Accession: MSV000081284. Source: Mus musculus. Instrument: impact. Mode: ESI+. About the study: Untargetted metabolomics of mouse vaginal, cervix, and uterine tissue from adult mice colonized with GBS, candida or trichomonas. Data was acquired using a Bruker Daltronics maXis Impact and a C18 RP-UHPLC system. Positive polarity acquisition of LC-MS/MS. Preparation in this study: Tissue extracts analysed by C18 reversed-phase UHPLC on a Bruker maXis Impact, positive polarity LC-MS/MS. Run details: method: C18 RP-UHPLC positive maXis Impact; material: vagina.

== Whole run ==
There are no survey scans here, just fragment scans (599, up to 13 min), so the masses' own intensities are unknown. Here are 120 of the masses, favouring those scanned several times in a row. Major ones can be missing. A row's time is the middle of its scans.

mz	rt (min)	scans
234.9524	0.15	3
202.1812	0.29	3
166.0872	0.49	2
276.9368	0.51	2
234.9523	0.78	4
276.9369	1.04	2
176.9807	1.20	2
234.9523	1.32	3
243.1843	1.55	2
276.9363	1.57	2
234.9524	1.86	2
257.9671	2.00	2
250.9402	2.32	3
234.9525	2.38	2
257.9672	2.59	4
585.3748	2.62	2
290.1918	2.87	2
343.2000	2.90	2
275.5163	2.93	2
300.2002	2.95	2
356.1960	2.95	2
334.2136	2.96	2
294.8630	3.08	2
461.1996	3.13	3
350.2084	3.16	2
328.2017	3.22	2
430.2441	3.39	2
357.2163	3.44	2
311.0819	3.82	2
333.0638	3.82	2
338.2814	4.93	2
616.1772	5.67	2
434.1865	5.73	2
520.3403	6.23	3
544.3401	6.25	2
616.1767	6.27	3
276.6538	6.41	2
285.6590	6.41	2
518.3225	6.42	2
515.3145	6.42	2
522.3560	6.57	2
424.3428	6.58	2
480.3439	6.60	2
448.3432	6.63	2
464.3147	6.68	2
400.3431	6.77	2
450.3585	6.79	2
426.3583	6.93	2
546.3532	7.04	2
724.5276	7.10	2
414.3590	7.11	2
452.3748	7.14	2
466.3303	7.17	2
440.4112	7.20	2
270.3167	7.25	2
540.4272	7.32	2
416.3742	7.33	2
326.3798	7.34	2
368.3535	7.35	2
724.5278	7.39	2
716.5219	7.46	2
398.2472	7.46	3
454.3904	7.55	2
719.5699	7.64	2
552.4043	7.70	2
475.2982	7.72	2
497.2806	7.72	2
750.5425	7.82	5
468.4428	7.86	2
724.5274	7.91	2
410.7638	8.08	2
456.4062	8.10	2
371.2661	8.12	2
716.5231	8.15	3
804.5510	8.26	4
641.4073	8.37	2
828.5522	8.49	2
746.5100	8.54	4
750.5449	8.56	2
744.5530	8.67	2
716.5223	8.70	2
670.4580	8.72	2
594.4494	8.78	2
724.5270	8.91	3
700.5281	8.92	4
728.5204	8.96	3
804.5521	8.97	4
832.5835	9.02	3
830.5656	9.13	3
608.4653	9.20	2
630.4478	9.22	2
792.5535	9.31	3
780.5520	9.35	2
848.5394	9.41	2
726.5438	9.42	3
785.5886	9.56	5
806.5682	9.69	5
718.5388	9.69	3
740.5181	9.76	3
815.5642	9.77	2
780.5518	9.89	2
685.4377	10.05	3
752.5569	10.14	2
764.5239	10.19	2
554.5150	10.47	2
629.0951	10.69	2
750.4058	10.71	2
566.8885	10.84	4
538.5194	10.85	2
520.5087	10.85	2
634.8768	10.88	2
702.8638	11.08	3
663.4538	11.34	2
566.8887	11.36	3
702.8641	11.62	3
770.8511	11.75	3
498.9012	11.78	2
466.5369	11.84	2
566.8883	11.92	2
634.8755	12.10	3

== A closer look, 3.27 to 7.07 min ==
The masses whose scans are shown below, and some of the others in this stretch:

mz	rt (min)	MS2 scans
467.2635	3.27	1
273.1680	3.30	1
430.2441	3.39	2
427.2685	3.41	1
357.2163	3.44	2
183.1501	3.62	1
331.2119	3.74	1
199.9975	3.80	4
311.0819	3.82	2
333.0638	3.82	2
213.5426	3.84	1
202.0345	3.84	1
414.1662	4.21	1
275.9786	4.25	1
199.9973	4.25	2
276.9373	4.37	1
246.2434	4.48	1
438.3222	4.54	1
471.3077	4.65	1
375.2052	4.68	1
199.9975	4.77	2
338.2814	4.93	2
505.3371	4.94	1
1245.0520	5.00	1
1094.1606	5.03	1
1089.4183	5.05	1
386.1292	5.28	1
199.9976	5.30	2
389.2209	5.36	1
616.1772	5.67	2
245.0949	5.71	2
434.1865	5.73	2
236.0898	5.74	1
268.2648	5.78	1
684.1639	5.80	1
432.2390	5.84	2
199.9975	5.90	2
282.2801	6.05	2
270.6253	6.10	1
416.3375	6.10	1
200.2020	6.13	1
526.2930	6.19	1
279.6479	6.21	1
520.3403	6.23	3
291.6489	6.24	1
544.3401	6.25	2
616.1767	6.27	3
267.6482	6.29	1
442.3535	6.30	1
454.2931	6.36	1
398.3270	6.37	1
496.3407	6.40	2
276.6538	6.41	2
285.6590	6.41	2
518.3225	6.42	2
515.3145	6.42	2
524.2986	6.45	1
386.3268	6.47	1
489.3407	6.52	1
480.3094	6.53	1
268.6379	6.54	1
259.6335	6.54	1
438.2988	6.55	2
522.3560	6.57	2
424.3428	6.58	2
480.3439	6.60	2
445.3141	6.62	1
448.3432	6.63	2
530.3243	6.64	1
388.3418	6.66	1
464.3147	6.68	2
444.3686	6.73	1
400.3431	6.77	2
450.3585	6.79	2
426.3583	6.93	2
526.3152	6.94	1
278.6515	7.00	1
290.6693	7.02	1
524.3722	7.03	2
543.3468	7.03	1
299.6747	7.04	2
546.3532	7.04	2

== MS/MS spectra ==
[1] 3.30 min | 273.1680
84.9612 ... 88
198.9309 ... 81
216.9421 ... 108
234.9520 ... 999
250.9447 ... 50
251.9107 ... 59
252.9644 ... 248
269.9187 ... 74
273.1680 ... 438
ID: Likely inorganic or metal-containing ion. (p = 0.80)

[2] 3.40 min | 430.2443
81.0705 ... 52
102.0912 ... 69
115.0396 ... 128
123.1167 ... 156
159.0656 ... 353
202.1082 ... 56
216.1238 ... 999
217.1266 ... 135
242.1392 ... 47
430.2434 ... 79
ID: Likely COC(=O)CCC(=O)OCCN1C(C)(C)CC(OC(=O)CCC(=O)OC)CC1(C)C (C21H35NO8, [M+H]+). (p = 0.78). Likely class: Carboxylic acids and derivatives.
Possible structures for C21H35NO8 [M+H]+ (probability): COC(=O)CCC(=O)OCCN1C(C)(C)CC(OC(=O)CCC(=O)OC)CC1(C)C (0.78) | other (0.22)
Assigned peaks: 430.2434 C21H36NO8+ (precursor) | 242.1392 C12H20NO4+ | 216.1238 C10H18NO4+ | 202.1082 C9H16NO4+ | 159.0656 C7H11O4+ (piece *CCOC(=O)CCC(=O)OC) | 123.1167 C9H15+ | 115.0396 C5H7O3+ (piece *C(=O)CCC(=O)OC) | 102.0912 C5H12NO+ | 81.0705 C6H9+

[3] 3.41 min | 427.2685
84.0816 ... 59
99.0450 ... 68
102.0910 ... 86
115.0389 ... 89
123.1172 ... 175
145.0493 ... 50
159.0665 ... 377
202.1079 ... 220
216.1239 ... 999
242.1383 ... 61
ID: Low-mass fragments fit 123.1172 C9H15+, 115.0389 C5H7O3+, 99.0450 C5H7O2+, 84.0816 C5H10N+.

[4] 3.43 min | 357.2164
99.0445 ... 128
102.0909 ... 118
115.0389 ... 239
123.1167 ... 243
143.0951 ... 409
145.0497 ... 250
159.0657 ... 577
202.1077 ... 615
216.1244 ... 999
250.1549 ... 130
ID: Probably not a sample metabolite as such: magnesium adduct ion, MgC17H34N2O2Cl+. (p = 0.51)

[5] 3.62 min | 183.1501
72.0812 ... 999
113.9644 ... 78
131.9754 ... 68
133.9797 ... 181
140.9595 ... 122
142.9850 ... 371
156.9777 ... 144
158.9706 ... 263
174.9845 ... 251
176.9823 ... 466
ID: Best ion formula, uncertain: C10H19N2O+. Some main peaks are unassigned, so the spectrum may be mixed.

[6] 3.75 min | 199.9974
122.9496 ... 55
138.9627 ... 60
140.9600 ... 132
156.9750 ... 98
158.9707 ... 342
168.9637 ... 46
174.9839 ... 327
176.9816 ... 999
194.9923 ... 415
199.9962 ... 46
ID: Likely inorganic or metal-containing ion. (p = 0.80)

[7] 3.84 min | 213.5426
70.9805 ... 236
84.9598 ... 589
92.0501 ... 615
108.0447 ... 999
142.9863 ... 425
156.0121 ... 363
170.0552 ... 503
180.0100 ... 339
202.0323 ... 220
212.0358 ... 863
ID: No confident match or formula.

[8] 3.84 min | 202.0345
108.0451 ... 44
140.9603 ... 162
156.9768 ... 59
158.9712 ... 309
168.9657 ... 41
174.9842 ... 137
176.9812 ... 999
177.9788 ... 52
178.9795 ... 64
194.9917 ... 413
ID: Likely inorganic or metal-containing ion. (p = 0.80)

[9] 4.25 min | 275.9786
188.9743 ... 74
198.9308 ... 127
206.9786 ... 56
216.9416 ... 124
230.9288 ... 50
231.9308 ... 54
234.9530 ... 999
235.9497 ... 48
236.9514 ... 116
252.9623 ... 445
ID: Likely inorganic or metal-containing ion. (p = 0.80)

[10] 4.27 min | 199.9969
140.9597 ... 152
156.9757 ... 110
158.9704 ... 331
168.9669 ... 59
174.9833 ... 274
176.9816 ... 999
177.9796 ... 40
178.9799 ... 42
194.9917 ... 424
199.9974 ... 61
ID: Likely inorganic or metal-containing ion. (p = 0.80)

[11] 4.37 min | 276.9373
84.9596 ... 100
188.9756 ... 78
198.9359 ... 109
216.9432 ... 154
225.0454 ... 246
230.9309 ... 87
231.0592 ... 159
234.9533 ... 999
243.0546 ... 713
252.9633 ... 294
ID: Likely inorganic or metal-containing ion. (p = 0.80)

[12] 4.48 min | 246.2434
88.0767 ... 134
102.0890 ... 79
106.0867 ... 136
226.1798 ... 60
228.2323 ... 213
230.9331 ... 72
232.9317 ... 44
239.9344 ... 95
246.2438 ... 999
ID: The ion is C14H32NO2+. This scan alone may not settle the call. (p = 0.98).
Assigned peaks: 246.2438 C14H32NO2+ (precursor) | 228.2323 C14H30NO+ (loss of H2O) | 106.0867 C4H12NO2+ | 88.0767 C4H10NO+

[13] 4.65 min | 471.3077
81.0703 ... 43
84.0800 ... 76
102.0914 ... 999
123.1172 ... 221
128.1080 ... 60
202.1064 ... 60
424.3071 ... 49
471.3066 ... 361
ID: Likely formula C24H42N2O7 ([M+H]+, ion C24H43N2O7+). (p = 0.79).
Assigned peaks: 471.3066 C24H43N2O7+ (precursor) | 128.1080 C7H14NO+ | 123.1172 C9H15+ | 102.0914 C5H12NO+ | 84.0800 C5H10N+ | 81.0703 C6H9+

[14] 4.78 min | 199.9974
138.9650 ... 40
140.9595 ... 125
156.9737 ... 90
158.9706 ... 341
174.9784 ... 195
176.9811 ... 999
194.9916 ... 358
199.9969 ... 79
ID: Likely inorganic or metal-containing ion. (p = 0.80)

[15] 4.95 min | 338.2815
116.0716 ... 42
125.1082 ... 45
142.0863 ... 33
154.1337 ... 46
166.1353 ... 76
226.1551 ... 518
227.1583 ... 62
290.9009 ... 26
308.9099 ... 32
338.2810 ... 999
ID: Best ion formula, uncertain: C19H36N3O2+. (p = 0.58).
Assigned peaks: 338.2810 C19H36N3O2+ (precursor) | 226.1551 C11H20N3O2+ | 166.1353 C9H16N3+ | 154.1337 C8H16N3+ | 142.0863 C7H12NO2+ | 125.1082 C7H13N2+ | 116.0716 C5H10NO2+

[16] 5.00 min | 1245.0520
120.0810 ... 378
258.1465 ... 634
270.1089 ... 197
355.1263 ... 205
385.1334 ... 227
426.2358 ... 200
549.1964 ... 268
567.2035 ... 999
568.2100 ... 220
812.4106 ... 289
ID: Low-mass fragments fit 120.0810 C8H10N+. Possible markers: 120.0810 (phenylalanine immonium).

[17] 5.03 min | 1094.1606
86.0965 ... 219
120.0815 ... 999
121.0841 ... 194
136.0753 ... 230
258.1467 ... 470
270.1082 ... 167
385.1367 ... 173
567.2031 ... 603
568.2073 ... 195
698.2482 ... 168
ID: Low-mass fragments fit 120.0815 C8H10N+, 86.0965 C5H12N+. Possible markers: 120.0815 (phenylalanine immonium), 86.0965 (leucine or isoleucine immonium).

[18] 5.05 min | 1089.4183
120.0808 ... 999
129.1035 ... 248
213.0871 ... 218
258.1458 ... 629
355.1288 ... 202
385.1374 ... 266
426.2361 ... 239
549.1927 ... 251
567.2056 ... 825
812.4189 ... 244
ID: Low-mass fragments fit 129.1035 C6H13N2O+, 120.0808 C8H10N+. Possible markers: 120.0808 (phenylalanine immonium).

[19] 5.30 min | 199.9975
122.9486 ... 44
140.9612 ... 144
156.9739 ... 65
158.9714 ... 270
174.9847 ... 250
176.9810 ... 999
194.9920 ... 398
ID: Likely inorganic or metal-containing ion. (p = 0.80)

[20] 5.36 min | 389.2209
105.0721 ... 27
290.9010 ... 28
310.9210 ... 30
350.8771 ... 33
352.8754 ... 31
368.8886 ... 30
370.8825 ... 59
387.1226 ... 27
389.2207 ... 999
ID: Best ion formula, uncertain: C21H25N8+. This scan alone may not settle the call.

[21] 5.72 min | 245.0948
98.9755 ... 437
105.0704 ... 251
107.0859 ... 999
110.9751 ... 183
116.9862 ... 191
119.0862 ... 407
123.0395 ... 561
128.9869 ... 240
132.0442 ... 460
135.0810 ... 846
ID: Low-mass fragments fit 119.0862 C9H11+, 107.0859 C8H11+, 105.0704 C8H9+.

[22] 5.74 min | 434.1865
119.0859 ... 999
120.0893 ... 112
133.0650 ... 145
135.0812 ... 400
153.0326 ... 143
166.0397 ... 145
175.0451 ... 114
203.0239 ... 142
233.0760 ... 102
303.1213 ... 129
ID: Low-mass fragments fit 135.0812 C9H11O+, 119.0859 C9H11+.

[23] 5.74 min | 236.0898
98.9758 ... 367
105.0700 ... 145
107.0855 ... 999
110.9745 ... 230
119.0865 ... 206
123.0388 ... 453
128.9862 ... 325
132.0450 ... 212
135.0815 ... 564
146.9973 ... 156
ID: Low-mass fragments fit 135.0815 C9H11O+, 107.0855 C8H11+, 105.0700 C8H9+.

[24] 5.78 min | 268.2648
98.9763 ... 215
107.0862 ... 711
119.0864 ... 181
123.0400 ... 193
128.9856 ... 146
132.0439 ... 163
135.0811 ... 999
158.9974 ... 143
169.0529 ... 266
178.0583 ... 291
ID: Best ion formula, uncertain: C17H34NO+. This scan alone may not settle the call.

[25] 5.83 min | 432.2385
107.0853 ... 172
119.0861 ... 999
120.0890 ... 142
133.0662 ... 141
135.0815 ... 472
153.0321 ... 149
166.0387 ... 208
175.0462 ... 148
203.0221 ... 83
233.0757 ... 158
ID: The ion is C24H34NO6+. (p = 0.99).
Assigned peaks: 135.0815 C9H11O+ | 133.0662 C9H9O+ | 119.0861 C9H11+ | 107.0853 C8H11+

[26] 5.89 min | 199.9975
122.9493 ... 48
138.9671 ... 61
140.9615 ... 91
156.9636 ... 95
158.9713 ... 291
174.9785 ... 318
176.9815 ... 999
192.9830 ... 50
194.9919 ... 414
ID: Likely inorganic or metal-containing ion. (p = 0.80)

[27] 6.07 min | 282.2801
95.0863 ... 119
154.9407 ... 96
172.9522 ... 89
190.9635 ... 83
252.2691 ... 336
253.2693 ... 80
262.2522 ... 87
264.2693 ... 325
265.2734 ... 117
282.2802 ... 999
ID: The ion is C18H36NO+. (p = 0.99).
Assigned peaks: 282.2802 C18H36NO+ (precursor) | 264.2693 C18H34N+ (loss of H2O) | 252.2691 C17H34N+ (loss of CH2O) | 95.0863 C7H11+

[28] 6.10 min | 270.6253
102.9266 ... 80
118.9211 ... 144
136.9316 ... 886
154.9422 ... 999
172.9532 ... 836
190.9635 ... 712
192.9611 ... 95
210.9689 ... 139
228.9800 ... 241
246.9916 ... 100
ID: Likely inorganic or metal-containing ion. (p = 0.80)

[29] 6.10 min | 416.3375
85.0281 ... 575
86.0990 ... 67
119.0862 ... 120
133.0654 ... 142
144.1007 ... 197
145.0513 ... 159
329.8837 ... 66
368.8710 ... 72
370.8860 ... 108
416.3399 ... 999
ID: The ion is C23H46NO5+. This scan alone may not settle the call. (p = 0.96).
Assigned peaks: 416.3399 C23H46NO5+ (precursor) | 133.0654 C9H9O+ | 119.0862 C9H11+ | 85.0281 C4H5O2+

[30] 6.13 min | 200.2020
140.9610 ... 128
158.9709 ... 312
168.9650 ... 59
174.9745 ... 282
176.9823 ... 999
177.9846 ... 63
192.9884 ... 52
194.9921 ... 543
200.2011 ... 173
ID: Best ion formula, uncertain: C12H26NO+. This scan alone may not settle the call. Some main peaks are unassigned, so the spectrum may be mixed.

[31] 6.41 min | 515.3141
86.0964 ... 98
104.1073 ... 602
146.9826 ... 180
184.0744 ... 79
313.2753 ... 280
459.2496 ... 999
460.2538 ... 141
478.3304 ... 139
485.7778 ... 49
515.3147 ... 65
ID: Low-mass fragments fit 104.1073 C5H14NO+, 86.0964 C5H12N+. Possible markers: 104.1073 (choline).

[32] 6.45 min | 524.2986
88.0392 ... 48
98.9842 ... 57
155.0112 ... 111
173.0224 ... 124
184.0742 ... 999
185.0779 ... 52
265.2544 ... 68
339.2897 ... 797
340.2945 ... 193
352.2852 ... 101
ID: A weak lead: LPS 18:1, C24H46NO9P, [M+H]+. (p = 0.64).
Assigned peaks: 352.2852 C21H38NO3+ | 339.2897 C21H39O3+ | 265.2544 C18H33O+ | 184.0742 C5H15NO4P+ | 173.0224 C3H10O6P+ | 155.0112 C3H8O5P+ | 98.9842 H4O4P+ | 88.0392 C3H6NO2+

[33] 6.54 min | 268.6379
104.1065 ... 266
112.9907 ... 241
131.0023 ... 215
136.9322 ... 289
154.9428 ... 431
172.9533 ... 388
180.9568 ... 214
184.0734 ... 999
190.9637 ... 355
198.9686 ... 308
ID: Not annotated.

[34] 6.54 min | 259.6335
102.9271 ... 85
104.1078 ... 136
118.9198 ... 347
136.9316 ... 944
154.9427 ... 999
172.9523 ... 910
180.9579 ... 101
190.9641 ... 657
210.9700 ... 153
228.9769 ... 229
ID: Likely inorganic or metal-containing ion. (p = 0.80)

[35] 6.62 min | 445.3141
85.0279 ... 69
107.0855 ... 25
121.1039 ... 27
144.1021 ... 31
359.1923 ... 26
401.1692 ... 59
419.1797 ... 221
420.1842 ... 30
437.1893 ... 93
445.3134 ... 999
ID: Low-mass fragments fit 107.0855 C8H11+, 85.0279 C4H5O2+.

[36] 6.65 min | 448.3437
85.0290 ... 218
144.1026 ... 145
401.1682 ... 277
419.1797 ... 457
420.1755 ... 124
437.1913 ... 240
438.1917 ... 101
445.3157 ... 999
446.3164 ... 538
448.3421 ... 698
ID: The ion is C27H46NO4+. This scan alone may not settle the call.

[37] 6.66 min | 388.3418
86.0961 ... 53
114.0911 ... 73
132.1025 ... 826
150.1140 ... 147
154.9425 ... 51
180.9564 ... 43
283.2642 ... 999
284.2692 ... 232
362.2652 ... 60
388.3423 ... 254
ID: [M+H]+ of C22H45NO4; probably 2-[bis(2-hydroxyethyl)amino]ethyl hexadecanoate, CCCCCCCCCCCCCCCC(=O)OCCN(CCO)CCO or a near isomer. (p = 0.70).
Assigned peaks: 388.3423 C22H46NO4+ (precursor) | 283.2642 C18H35O2+ | 150.1140 C6H16NO3+ | 132.1025 C6H14NO2+ | 114.0911 C6H12NO+ | 86.0961 C5H12N+

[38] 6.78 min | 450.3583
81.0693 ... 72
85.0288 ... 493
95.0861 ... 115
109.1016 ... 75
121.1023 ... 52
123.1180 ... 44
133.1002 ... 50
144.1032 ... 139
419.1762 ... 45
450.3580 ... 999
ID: The ion is C27H48NO4+. (p = 1.00).
Assigned peaks: 450.3580 C27H48NO4+ (precursor) | 144.1032 C7H14NO2+ | 123.1180 C9H15+ | 121.1023 C9H13+ | 109.1016 C8H13+ | 95.0861 C7H11+ | 85.0288 C4H5O2+ | 81.0693 C6H9+

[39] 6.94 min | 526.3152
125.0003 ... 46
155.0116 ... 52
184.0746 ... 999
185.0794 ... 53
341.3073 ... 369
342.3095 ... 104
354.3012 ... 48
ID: A weak lead: LPS 18:0, C24H48NO9P, [M+H]+. (p = 0.58).
Assigned peaks: 354.3012 C21H40NO3+ | 341.3073 C21H41O3+ | 184.0746 C5H15NO4P+ | 155.0116 C3H8O5P+ | 125.0003 C2H6O4P+

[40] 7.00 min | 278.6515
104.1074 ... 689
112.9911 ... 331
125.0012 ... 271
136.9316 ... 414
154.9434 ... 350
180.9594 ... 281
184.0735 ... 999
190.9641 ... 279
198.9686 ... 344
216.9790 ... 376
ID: Likely inorganic or metal-containing ion. This scan alone may not settle the call. (p = 0.69)

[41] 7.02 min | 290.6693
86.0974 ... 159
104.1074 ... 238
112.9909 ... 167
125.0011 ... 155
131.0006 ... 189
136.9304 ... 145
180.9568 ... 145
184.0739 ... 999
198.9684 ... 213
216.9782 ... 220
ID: Low-mass fragments fit 86.0974 C5H12N+.

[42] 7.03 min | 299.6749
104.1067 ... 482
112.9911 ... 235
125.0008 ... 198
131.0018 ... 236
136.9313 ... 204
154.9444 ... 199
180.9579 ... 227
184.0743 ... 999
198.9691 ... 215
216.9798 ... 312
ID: Unassigned.

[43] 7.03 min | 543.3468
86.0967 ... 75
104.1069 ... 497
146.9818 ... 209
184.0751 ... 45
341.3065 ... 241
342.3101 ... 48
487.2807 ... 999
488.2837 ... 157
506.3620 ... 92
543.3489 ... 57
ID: Low-mass fragments fit 104.1069 C5H14NO+, 86.0967 C5H12N+. Possible markers: 104.1069 (choline).

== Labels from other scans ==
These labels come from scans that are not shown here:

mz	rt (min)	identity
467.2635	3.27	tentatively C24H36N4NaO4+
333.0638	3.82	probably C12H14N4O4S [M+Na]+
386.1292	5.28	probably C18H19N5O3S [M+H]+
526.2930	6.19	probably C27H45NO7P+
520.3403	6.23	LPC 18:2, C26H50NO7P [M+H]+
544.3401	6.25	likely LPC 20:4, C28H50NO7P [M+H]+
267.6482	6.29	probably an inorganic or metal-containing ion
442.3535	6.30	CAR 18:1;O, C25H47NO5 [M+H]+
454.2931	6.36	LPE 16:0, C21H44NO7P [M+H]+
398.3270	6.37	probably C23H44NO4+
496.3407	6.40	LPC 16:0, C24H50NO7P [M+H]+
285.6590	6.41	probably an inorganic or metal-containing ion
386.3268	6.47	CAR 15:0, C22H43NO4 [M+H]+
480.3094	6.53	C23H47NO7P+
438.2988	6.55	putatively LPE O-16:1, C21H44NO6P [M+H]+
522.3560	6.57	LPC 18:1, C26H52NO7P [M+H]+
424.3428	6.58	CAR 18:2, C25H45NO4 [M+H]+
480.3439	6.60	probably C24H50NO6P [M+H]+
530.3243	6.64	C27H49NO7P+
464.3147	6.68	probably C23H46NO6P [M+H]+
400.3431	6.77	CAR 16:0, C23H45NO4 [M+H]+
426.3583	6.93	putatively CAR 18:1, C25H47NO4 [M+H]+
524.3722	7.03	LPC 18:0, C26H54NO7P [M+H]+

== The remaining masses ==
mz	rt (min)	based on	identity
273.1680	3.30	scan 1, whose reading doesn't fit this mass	unlabelled
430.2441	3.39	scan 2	likely COC(=O)CCC(=O)OCCN1C(C)(C)CC(OC(=O)CCC(=O)OC)CC1(C)C, C21H35NO8 [M+H]+, usually a lab contaminant
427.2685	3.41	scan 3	unlabelled
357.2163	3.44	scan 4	probably a magnesium adduct ion
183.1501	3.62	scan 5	tentatively C10H19N2O+ (the spectrum may be mixed)
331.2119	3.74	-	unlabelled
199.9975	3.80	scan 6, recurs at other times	probably an inorganic or metal-containing ion (perhaps background, or a peak's tail)
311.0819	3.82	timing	probably [M+H]+ of the molecule that gives 333.0638 (C12H14N4O4S)
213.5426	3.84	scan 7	unlabelled
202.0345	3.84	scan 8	probably an inorganic or metal-containing ion
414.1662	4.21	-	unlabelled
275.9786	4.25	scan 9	probably an inorganic or metal-containing ion
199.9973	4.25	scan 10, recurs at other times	probably an inorganic or metal-containing ion (perhaps background, or a peak's tail)
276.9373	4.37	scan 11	probably an inorganic or metal-containing ion
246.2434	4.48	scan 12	probably C14H32NO2+
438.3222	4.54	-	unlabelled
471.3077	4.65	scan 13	probably C24H42N2O7 [M+H]+
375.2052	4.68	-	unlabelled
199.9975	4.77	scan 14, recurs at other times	probably an inorganic or metal-containing ion (perhaps background, or a peak's tail)
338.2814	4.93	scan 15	tentatively C19H36N3O2+
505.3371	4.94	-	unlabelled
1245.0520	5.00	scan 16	unlabelled
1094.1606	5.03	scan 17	unlabelled
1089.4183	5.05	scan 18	unlabelled
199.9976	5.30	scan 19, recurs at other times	probably an inorganic or metal-containing ion (perhaps background, or a peak's tail)
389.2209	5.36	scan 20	tentatively C21H25N8+
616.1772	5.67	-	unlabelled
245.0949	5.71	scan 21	unlabelled
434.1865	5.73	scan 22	unlabelled
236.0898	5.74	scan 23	unlabelled
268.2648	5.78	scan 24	tentatively C17H34NO+
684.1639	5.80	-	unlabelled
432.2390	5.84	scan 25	C24H34NO6+
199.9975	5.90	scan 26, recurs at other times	probably an inorganic or metal-containing ion (perhaps background, or a peak's tail)
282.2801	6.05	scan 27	C18H36NO+
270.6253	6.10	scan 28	probably an inorganic or metal-containing ion
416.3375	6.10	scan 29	probably C23H46NO5+
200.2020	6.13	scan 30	tentatively C12H26NO+ (the spectrum may be mixed)
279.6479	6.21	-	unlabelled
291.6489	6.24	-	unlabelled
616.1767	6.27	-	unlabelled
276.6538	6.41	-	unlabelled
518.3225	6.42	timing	probably [M+Na]+ of the molecule that gives 496.3407 (LPC 16:0)
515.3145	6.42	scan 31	unlabelled
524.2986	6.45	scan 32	tentatively LPS 18:1, C24H46NO9P [M+H]+
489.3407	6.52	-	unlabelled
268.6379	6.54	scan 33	unlabelled
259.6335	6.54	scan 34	probably an inorganic or metal-containing ion
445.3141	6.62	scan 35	unlabelled
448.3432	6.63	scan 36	probably C27H46NO4+
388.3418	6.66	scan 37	likely 2-[bis(2-hydroxyethyl)amino]ethyl hexadecanoate or an isomer, C22H45NO4 [M+H]+, usually a lab contaminant
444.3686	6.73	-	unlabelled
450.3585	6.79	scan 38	C27H48NO4+
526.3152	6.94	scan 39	tentatively LPS 18:0, C24H48NO9P [M+H]+
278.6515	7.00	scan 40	probably an inorganic or metal-containing ion
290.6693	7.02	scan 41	unlabelled
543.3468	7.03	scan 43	unlabelled
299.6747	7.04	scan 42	unlabelled
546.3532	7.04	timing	probably [M+Na]+ of the molecule that gives 524.3722 (LPC 18:0)

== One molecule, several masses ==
- At 3.82 min, 2 masses probably come from one molecule, C12H14N4O4S: 333.0638 [M+Na]+ and 311.0819 [M+H]+.
- At 6.40 min, 2 masses probably come from one molecule, LPC 16:0 (C24H50NO7P): 496.3407 [M+H]+ and 518.3225 [M+Na]+.
- At 7.03 min, 2 masses probably come from one molecule, LPC 18:0 (C26H54NO7P): 524.3722 [M+H]+ and 546.3532 [M+Na]+.